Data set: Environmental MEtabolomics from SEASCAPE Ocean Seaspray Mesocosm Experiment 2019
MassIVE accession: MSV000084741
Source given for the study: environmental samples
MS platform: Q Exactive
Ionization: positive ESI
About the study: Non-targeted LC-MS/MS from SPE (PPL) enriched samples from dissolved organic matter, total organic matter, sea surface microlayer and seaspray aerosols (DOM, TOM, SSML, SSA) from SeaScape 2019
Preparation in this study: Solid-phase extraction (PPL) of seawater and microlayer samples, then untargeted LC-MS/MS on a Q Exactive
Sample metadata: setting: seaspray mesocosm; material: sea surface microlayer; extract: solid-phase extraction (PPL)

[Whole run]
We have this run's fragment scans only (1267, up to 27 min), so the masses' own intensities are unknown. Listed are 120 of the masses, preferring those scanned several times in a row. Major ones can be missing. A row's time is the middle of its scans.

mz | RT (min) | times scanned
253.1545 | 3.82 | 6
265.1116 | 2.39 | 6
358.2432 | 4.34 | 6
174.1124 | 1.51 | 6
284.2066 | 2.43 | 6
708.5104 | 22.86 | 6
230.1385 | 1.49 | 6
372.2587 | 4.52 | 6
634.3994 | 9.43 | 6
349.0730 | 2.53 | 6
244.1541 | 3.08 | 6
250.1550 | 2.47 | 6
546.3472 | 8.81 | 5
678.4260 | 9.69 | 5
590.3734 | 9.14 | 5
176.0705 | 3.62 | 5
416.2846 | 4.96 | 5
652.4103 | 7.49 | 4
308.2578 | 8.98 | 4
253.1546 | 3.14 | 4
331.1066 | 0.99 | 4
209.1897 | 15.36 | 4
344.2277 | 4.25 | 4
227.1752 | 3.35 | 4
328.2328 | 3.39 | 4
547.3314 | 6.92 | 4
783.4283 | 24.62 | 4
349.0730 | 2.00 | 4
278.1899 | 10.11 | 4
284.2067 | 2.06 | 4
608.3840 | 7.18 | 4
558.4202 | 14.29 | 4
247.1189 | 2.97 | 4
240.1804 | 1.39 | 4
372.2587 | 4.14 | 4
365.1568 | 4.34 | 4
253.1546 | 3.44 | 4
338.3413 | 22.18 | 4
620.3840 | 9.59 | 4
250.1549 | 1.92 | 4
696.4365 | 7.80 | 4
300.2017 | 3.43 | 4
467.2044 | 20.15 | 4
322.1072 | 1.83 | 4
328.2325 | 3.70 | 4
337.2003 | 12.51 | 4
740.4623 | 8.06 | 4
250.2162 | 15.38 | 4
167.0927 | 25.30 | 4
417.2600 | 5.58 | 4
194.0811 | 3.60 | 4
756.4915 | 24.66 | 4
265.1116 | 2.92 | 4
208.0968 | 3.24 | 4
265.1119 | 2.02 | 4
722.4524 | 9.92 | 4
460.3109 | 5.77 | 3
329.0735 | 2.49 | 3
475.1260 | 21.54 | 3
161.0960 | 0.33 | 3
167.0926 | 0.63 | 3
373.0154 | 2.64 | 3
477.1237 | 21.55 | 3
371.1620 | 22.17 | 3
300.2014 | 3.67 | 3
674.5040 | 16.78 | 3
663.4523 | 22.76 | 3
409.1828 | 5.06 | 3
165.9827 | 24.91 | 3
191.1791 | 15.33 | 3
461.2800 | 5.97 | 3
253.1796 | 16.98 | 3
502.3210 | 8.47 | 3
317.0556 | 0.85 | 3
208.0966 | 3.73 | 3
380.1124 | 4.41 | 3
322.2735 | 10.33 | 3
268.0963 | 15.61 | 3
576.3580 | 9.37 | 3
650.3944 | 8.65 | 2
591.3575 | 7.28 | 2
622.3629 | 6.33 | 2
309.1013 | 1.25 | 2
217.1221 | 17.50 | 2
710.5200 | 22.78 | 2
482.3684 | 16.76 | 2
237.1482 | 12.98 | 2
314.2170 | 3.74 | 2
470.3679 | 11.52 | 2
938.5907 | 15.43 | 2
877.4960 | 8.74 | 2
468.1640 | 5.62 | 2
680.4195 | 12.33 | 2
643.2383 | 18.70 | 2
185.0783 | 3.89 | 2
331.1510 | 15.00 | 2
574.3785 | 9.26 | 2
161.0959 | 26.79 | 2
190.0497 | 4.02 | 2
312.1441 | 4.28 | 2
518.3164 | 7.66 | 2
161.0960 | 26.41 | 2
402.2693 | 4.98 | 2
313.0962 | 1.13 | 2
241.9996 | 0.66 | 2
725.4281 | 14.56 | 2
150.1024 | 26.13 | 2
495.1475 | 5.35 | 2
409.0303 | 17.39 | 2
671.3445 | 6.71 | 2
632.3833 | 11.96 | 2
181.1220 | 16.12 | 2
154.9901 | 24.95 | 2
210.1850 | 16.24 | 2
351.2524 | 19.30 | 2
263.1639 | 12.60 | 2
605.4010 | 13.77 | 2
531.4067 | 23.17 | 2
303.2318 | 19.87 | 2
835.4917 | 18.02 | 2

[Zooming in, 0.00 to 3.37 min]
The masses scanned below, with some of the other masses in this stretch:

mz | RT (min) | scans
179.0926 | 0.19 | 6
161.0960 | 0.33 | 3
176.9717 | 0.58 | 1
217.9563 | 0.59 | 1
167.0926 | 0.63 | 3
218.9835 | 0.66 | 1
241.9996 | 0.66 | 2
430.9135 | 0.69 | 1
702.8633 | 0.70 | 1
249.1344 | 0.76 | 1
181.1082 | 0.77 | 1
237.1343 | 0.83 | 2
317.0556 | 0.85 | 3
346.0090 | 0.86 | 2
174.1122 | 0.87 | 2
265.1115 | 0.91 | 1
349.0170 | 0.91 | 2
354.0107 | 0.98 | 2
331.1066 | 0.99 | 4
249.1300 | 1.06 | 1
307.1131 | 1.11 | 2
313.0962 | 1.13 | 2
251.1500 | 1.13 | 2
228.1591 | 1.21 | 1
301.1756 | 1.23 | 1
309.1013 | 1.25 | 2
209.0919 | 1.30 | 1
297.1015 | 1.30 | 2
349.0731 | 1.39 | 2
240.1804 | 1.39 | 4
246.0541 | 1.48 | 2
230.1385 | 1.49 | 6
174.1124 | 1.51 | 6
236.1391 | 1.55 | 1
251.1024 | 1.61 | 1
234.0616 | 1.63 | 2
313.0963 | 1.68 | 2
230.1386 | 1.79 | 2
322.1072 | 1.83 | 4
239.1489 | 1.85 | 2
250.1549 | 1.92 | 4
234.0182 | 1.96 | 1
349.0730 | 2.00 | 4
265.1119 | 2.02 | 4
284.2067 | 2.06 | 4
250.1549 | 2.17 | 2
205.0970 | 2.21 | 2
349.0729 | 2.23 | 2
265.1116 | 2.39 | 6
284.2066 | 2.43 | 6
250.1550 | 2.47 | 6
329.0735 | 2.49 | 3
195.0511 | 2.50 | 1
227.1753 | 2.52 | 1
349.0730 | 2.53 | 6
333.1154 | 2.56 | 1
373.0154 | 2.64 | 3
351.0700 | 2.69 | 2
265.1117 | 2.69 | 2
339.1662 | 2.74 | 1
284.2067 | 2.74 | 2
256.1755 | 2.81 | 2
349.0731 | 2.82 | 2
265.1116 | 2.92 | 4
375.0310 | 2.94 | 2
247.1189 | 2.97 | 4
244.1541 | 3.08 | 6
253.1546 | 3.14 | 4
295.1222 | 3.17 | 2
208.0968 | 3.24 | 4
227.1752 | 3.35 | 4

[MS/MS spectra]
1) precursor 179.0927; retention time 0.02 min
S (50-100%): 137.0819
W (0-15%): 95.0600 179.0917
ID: The ion is C8H11N4O+.
Assigned peaks:
179.0917 precursor
137.0819 C6H9N4+
95.0600 C5H7N2+

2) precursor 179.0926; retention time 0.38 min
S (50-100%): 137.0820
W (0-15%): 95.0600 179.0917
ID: The ion is C8H11N4O+.
Assigned peaks:
179.0917 precursor
137.0820 C6H9N4+
95.0600 C5H7N2+

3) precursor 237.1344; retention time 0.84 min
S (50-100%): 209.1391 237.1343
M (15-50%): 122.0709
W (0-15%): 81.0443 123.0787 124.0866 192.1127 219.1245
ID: C11H17N4O2+; most likely C11H16N4O2 as [M+H]+. No structure assigned. Class: Diazines.
Assigned peaks:
237.1343 precursor
209.1391 C10H17N4O+
192.1127 C10H14N3O+
124.0866 C6H10N3+
123.0787 C6H9N3+•
122.0709 C6H8N3+
81.0443 C4H5N2+
Ranked candidates for C11H16N4O2 [M+H]+:
0.16 CC(=O)C(C)N(C=O)Cc1cnc(C)nc1N (in silico)
0.04 CC(=CCO)N(C=O)Cc1cnc(C)nc1N (in silico)
0.80 something else

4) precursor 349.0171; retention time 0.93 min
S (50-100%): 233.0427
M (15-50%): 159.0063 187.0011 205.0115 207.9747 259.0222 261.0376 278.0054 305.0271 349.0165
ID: Neutral losses: CO2 to 305.0271.

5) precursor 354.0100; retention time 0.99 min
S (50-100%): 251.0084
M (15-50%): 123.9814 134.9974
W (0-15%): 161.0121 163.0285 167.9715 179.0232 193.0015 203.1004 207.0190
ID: Reads as iron adduct ion (FeC9H16NO10+).

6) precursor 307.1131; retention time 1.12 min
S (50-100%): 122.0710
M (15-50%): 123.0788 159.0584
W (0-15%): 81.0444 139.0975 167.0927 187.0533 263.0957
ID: The ion is C11H19N2O8+. A better scan would help confirm this. Some main peaks are unassigned, so the spectrum may be mixed.

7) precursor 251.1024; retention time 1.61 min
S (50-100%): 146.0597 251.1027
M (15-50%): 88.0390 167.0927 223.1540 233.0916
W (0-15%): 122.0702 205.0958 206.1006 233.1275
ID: C12H15N2O4+; most likely C12H14N2O4 as [M+H]+. No structure assigned.
Assigned peaks:
251.1027 precursor
233.0916 C12H13N2O3+
205.0958 C11H13N2O2+
167.0927 C9H13NO2+•
146.0597 C9H8NO+
88.0390 C3H6NO2+

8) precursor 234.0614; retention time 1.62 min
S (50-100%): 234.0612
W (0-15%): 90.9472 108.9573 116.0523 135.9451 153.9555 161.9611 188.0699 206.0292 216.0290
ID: Neutral losses: C2H4 to 206.0292.

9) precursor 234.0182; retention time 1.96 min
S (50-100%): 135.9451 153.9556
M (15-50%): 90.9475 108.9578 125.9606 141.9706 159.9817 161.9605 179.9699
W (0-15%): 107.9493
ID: Reads as inorganic or metal-containing ion.

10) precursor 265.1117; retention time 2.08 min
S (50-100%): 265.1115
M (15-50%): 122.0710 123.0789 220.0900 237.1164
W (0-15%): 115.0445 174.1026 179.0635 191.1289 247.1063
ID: The ion is C12H17N4OS+.
Assigned peaks:
265.1115 precursor
237.1164 C11H17N4S+
220.0900 C11H14N3S+
191.1289 C10H15N4+
179.0635 C9H11N2S+
174.1026 C10H12N3+
123.0789 C6H9N3+•
122.0710 C6H8N3+

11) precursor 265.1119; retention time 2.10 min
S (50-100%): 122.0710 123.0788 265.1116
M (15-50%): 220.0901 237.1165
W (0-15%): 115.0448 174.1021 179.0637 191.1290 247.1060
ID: The ion is C12H17N4OS+.
Assigned peaks:
265.1116 precursor
237.1165 C11H17N4S+
220.0901 C11H14N3S+
191.1290 C10H15N4+
179.0637 C9H11N2S+
174.1021 C10H12N3+
123.0788 C6H9N3+•
122.0710 C6H8N3+

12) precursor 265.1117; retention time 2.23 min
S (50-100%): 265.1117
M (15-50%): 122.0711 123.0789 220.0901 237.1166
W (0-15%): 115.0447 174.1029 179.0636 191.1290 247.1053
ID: The ion is C12H17N4OS+.
Assigned peaks:
265.1117 precursor
237.1166 C11H17N4S+
220.0901 C11H14N3S+
191.1290 C10H15N4+
179.0636 C9H11N2S+
174.1029 C10H12N3+
123.0789 C6H9N3+•
122.0711 C6H8N3+

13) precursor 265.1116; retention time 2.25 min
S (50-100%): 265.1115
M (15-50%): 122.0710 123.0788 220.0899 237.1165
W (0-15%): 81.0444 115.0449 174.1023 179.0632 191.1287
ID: The ion is C12H17N4OS+.
Assigned peaks:
265.1115 precursor
237.1165 C11H17N4S+
220.0899 C11H14N3S+
191.1287 C10H15N4+
179.0632 C9H11N2S+
174.1023 C10H12N3+
123.0788 C6H9N3+•
122.0710 C6H8N3+
81.0444 C4H5N2+

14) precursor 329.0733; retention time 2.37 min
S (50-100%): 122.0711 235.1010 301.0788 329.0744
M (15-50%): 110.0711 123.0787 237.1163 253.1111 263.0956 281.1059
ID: Tentative formulas, best first: C12H17N4O3S2+, score 0.45. Neutral losses: CO to 301.0788. Low-mass fragments fit 122.0711 C6H8N3+, 110.0711 C5H8N3+. Often a marker: 110.0711 (histidine immonium); isomers are possible.

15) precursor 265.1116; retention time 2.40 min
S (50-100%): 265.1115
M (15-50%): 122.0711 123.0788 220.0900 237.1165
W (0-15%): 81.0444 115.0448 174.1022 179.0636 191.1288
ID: The ion is C12H17N4OS+.
Assigned peaks:
265.1115 precursor
237.1165 C11H17N4S+
220.0900 C11H14N3S+
191.1288 C10H15N4+
179.0636 C9H11N2S+
174.1022 C10H12N3+
123.0788 C6H9N3+•
122.0711 C6H8N3+
81.0444 C4H5N2+

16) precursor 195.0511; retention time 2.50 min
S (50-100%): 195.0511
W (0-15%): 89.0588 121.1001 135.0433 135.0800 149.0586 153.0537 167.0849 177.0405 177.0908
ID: Neutral losses: H2O to 177.0405.

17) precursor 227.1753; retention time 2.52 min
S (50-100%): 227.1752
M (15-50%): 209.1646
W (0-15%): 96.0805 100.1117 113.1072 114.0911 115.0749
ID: The ion is C12H23N2O2+.
Assigned peaks:
227.1752 precursor
209.1646 C12H21N2O+
115.0749 C6H11O2+
114.0911 C6H12NO+
113.1072 C6H13N2+
100.1117 C6H14N+
96.0805 C6H10N+

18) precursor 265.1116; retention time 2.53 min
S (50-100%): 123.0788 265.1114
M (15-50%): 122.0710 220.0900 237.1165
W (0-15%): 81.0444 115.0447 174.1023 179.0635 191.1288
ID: The ion is C12H17N4OS+.
Assigned peaks:
265.1114 precursor
237.1165 C11H17N4S+
220.0900 C11H14N3S+
191.1288 C10H15N4+
179.0635 C9H11N2S+
174.1023 C10H12N3+
123.0788 C6H9N3+•
122.0710 C6H8N3+
81.0444 C4H5N2+

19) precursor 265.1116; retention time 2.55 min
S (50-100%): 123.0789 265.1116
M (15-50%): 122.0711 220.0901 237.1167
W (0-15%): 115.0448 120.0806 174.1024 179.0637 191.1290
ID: The ion is C12H17N4OS+.
Assigned peaks:
265.1116 precursor
237.1167 C11H17N4S+
220.0901 C11H14N3S+
191.1290 C10H15N4+
179.0637 C9H11N2S+
174.1024 C10H12N3+
123.0789 C6H9N3+•
122.0711 C6H8N3+
120.0806 C8H10N+

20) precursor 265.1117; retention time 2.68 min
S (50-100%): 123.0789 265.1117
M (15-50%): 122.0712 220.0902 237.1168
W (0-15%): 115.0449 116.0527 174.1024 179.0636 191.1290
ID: The ion is C12H17N4OS+.
Assigned peaks:
265.1117 precursor
237.1168 C11H17N4S+
220.0902 C11H14N3S+
191.1290 C10H15N4+
179.0636 C9H11N2S+
174.1024 C10H12N3+
123.0789 C6H9N3+•
122.0712 C6H8N3+
116.0527 C5H10NS+

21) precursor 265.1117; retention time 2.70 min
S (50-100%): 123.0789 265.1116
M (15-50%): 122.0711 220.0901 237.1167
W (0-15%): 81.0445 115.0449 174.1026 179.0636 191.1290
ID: The ion is C12H17N4OS+.
Assigned peaks:
265.1116 precursor
237.1167 C11H17N4S+
220.0901 C11H14N3S+
191.1290 C10H15N4+
179.0636 C9H11N2S+
174.1026 C10H12N3+
123.0789 C6H9N3+•
122.0711 C6H8N3+
81.0445 C4H5N2+

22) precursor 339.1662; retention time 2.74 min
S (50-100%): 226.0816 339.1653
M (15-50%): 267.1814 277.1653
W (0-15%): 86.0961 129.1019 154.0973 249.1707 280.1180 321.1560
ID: Tentative formulas, best first: C15H23N4O5+, score 0.86. The first would be C15H22N4O5 as [M+H]+. Assuming C15H23N4O5+: assigned product ions: 321.1560 C15H21N4O4+, 280.1180 C14H18NO5+, 277.1653 C14H21N4O2+, 267.1814 C13H23N4O2+, 249.1707 C13H21N4O+, 226.0816 C9H12N3O4+, 154.0973 C7H12N3O+, 129.1019 C6H13N2O+, 86.0961 C5H12N+. Neutral losses: H2O to 321.1560.

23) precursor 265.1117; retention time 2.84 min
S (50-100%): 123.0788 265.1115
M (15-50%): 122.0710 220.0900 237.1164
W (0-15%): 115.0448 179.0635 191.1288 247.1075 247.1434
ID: The ion is C12H17N4OS+.
Assigned peaks:
265.1115 precursor
237.1164 C11H17N4S+
220.0900 C11H14N3S+
191.1288 C10H15N4+
179.0635 C9H11N2S+
123.0788 C6H9N3+•
122.0710 C6H8N3+

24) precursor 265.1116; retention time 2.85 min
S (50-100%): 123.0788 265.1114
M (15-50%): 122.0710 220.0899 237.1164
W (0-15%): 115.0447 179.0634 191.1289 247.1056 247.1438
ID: The ion is C12H17N4OS+.
Assigned peaks:
265.1114 precursor
237.1164 C11H17N4S+
220.0899 C11H14N3S+
191.1289 C10H15N4+
179.0634 C9H11N2S+
123.0788 C6H9N3+•
122.0710 C6H8N3+

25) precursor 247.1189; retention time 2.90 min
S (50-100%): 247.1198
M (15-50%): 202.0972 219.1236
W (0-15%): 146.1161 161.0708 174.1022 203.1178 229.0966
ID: C12H15N4O2+; most likely C12H14N4O2 as [M+H]+. No structure assigned.
Assigned peaks:
247.1198 precursor
219.1236 C11H15N4O+
202.0972 C11H12N3O+
174.1022 C10H12N3+
161.0708 C9H9N2O+

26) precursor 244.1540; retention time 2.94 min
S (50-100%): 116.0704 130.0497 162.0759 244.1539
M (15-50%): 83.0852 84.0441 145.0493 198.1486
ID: The ion is C12H22NO4+. Class: Carboxylic acids and derivatives.
Assigned peaks:
244.1539 precursor
198.1486 C11H20NO2+
162.0759 C6H12NO4+
145.0493 C6H9O4+
130.0497 C5H8NO3+
116.0704 C5H10NO2+
84.0441 C4H6NO+
83.0852 C6H11+

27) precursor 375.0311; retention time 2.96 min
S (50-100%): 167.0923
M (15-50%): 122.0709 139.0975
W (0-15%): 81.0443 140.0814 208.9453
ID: Low-mass fragments fit 167.0923 C7H11N4O+, 140.0814 C6H10N3O+, 139.0975 C6H11N4+, 122.0709 C6H8N3+, 81.0443 C4H5N2+.

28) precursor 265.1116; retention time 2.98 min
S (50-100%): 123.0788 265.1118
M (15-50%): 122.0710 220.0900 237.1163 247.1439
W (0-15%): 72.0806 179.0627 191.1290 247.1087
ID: The ion is C12H17N4OS+.
Assigned peaks:
265.1118 precursor
237.1163 C11H17N4S+
220.0900 C11H14N3S+
191.1290 C10H15N4+
179.0627 C9H11N2S+
123.0788 C6H9N3+•
122.0710 C6H8N3+
72.0806 C4H10N+

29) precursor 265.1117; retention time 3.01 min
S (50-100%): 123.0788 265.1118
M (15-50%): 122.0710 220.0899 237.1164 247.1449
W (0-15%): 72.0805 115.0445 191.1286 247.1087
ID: The ion is C12H17N4OS+.
Assigned peaks:
265.1118 precursor
237.1164 C11H17N4S+
220.0899 C11H14N3S+
191.1286 C10H15N4+
123.0788 C6H9N3+•
122.0710 C6H8N3+
72.0805 C4H10N+

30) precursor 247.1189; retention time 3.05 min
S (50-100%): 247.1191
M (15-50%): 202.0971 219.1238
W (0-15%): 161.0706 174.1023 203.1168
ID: The ion is C12H15N4O2+.
Assigned peaks:
247.1191 precursor
219.1238 C11H15N4O+
202.0971 C11H12N3O+
174.1023 C10H12N3+
161.0706 C9H9N2O+

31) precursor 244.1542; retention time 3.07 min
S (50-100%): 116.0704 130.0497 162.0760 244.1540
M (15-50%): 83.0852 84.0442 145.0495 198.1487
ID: The ion is C12H22NO4+. Class: Carboxylic acids and derivatives.
Assigned peaks:
244.1540 precursor
198.1487 C11H20NO2+
162.0760 C6H12NO4+
145.0495 C6H9O4+
130.0497 C5H8NO3+
116.0704 C5H10NO2+
84.0442 C4H6NO+
83.0852 C6H11+

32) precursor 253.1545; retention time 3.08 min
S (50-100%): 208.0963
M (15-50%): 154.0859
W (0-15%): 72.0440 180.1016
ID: C13H21N2O3+; most likely C13H20N2O3 as [M+H]+. No structure assigned.
Assigned peaks:
208.0963 C11H14NO3+
180.1016 C10H14NO2+
154.0859 C8H12NO2+
72.0440 C3H6NO+
Ranked candidates for C13H20N2O3 [M+H]+:
0.06 COc1ccc(OC(=O)N(C)C)c(CN(C)C)c1
0.04 COc1ccc(CN(C)C)c(OC(=O)N(C)C)c1
0.90 something else

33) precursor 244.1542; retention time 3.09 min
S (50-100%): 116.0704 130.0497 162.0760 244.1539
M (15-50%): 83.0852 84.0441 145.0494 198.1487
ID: The ion is C12H22NO4+. Class: Carboxylic acids and derivatives.
Assigned peaks:
244.1539 precursor
198.1487 C11H20NO2+
162.0760 C6H12NO4+
145.0494 C6H9O4+
130.0497 C5H8NO3+
116.0704 C5H10NO2+
84.0441 C4H6NO+
83.0852 C6H11+

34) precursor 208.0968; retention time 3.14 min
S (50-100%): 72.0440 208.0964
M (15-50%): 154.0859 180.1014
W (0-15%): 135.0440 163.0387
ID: The ion is C11H14NO3+.
Assigned peaks:
208.0964 precursor
180.1014 C10H14NO2+
163.0387 C9H7O3+
154.0859 C8H12NO2+
135.0440 C8H7O2+
72.0440 C3H6NO+

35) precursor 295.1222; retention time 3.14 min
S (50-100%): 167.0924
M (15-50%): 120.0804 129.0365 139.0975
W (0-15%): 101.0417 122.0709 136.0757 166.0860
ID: Tentative formulas, best first: C13H19N4O2S+, score 0.66. The first would be C13H18N4O2S as [M+H]+. Assuming C13H19N4O2S+: assigned product ions: 167.0924 C7H11N4O+, 166.0860 C9H12NO2+, 139.0975 C6H11N4+, 136.0757 C8H10NO+, 129.0365 C6H9OS+, 122.0709 C6H8N3+, 120.0804 C8H10N+, 101.0417 C5H9S+.

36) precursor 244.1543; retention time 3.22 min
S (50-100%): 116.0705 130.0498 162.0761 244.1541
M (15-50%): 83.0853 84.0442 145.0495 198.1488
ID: The ion is C12H22NO4+. Class: Carboxylic acids and derivatives.
Assigned peaks:
244.1541 precursor
198.1488 C11H20NO2+
162.0761 C6H12NO4+
145.0495 C6H9O4+
130.0498 C5H8NO3+
116.0705 C5H10NO2+
84.0442 C4H6NO+
83.0853 C6H11+

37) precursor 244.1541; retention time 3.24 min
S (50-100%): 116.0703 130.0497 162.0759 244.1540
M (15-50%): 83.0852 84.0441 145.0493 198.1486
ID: The ion is C12H22NO4+. Class: Carboxylic acids and derivatives.
Assigned peaks:
244.1540 precursor
198.1486 C11H20NO2+
162.0759 C6H12NO4+
145.0493 C6H9O4+
130.0497 C5H8NO3+
116.0703 C5H10NO2+
84.0441 C4H6NO+
83.0852 C6H11+

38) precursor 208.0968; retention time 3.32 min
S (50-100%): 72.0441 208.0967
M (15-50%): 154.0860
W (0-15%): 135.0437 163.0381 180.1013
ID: The ion is C11H14NO3+.
Assigned peaks:
208.0967 precursor
180.1013 C10H14NO2+
163.0381 C9H7O3+
154.0860 C8H12NO2+
135.0437 C8H7O2+
72.0441 C3H6NO+

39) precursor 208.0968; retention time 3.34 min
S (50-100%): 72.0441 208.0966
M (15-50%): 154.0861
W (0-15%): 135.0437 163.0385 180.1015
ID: The ion is C11H14NO3+.
Assigned peaks:
208.0966 precursor
180.1015 C10H14NO2+
163.0385 C9H7O3+
154.0861 C8H12NO2+
135.0437 C8H7O2+
72.0441 C3H6NO+

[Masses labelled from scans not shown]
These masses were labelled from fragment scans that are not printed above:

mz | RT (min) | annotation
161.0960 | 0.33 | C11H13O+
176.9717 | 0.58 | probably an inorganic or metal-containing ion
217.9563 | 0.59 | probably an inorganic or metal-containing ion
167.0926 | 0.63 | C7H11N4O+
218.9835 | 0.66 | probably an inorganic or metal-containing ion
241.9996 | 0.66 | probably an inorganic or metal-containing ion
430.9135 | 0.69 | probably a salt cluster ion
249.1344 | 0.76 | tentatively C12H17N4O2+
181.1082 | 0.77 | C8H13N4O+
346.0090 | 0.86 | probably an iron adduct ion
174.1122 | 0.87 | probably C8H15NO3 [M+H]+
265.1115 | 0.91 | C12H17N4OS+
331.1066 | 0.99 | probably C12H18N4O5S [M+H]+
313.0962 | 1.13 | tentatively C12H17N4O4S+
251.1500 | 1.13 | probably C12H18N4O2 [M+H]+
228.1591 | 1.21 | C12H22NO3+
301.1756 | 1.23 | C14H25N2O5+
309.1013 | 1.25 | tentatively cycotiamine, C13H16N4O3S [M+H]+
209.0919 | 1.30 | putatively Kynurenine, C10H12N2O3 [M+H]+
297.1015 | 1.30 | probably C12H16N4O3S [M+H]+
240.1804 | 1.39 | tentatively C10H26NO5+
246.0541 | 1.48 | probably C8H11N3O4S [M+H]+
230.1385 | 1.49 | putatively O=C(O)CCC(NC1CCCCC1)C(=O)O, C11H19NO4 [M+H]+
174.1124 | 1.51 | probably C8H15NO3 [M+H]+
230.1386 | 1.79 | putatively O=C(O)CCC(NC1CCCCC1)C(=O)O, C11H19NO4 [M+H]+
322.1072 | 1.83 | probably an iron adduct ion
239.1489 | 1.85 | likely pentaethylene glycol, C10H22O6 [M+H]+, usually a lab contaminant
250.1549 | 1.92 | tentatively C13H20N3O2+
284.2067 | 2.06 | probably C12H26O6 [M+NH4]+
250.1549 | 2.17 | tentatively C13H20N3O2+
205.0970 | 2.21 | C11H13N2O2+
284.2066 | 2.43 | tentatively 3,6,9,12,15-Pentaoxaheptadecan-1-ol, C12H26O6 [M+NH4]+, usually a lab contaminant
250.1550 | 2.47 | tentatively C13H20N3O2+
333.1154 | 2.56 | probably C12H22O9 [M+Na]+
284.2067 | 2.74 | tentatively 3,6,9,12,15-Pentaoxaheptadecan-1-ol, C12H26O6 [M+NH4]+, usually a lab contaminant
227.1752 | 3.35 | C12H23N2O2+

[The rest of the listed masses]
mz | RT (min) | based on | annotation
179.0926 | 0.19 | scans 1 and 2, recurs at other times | C8H11N4O+ (perhaps background, or a peak's tail)
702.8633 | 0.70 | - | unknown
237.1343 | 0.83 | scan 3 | probably C11H16N4O2 [M+H]+
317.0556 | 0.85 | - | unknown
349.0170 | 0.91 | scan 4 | unknown
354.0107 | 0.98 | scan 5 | probably an iron adduct ion
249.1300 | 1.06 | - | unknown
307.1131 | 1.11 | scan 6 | probably C11H19N2O8+ (the spectrum may be mixed)
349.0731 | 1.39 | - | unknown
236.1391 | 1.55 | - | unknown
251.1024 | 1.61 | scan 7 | probably C12H14N2O4 [M+H]+
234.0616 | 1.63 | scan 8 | unknown
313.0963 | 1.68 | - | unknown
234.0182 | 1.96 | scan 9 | probably an inorganic or metal-containing ion
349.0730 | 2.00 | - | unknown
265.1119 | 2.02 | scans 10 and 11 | C12H17N4OS+
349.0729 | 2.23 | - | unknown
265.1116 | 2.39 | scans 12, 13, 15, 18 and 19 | C12H17N4OS+
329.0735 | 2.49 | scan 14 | unknown
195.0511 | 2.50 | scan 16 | unknown
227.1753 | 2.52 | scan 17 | C12H23N2O2+
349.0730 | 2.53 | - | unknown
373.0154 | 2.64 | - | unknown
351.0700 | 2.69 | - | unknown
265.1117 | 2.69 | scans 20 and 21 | C12H17N4OS+
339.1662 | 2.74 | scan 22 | unknown
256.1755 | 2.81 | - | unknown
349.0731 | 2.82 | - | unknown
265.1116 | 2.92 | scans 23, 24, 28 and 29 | C12H17N4OS+
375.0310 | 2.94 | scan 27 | unknown
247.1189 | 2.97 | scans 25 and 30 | probably C12H14N4O2 [M+H]+
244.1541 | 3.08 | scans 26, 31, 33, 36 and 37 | C12H22NO4+
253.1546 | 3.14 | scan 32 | probably C13H20N2O3 [M+H]+
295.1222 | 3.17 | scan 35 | unknown
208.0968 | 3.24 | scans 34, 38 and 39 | C11H14NO3+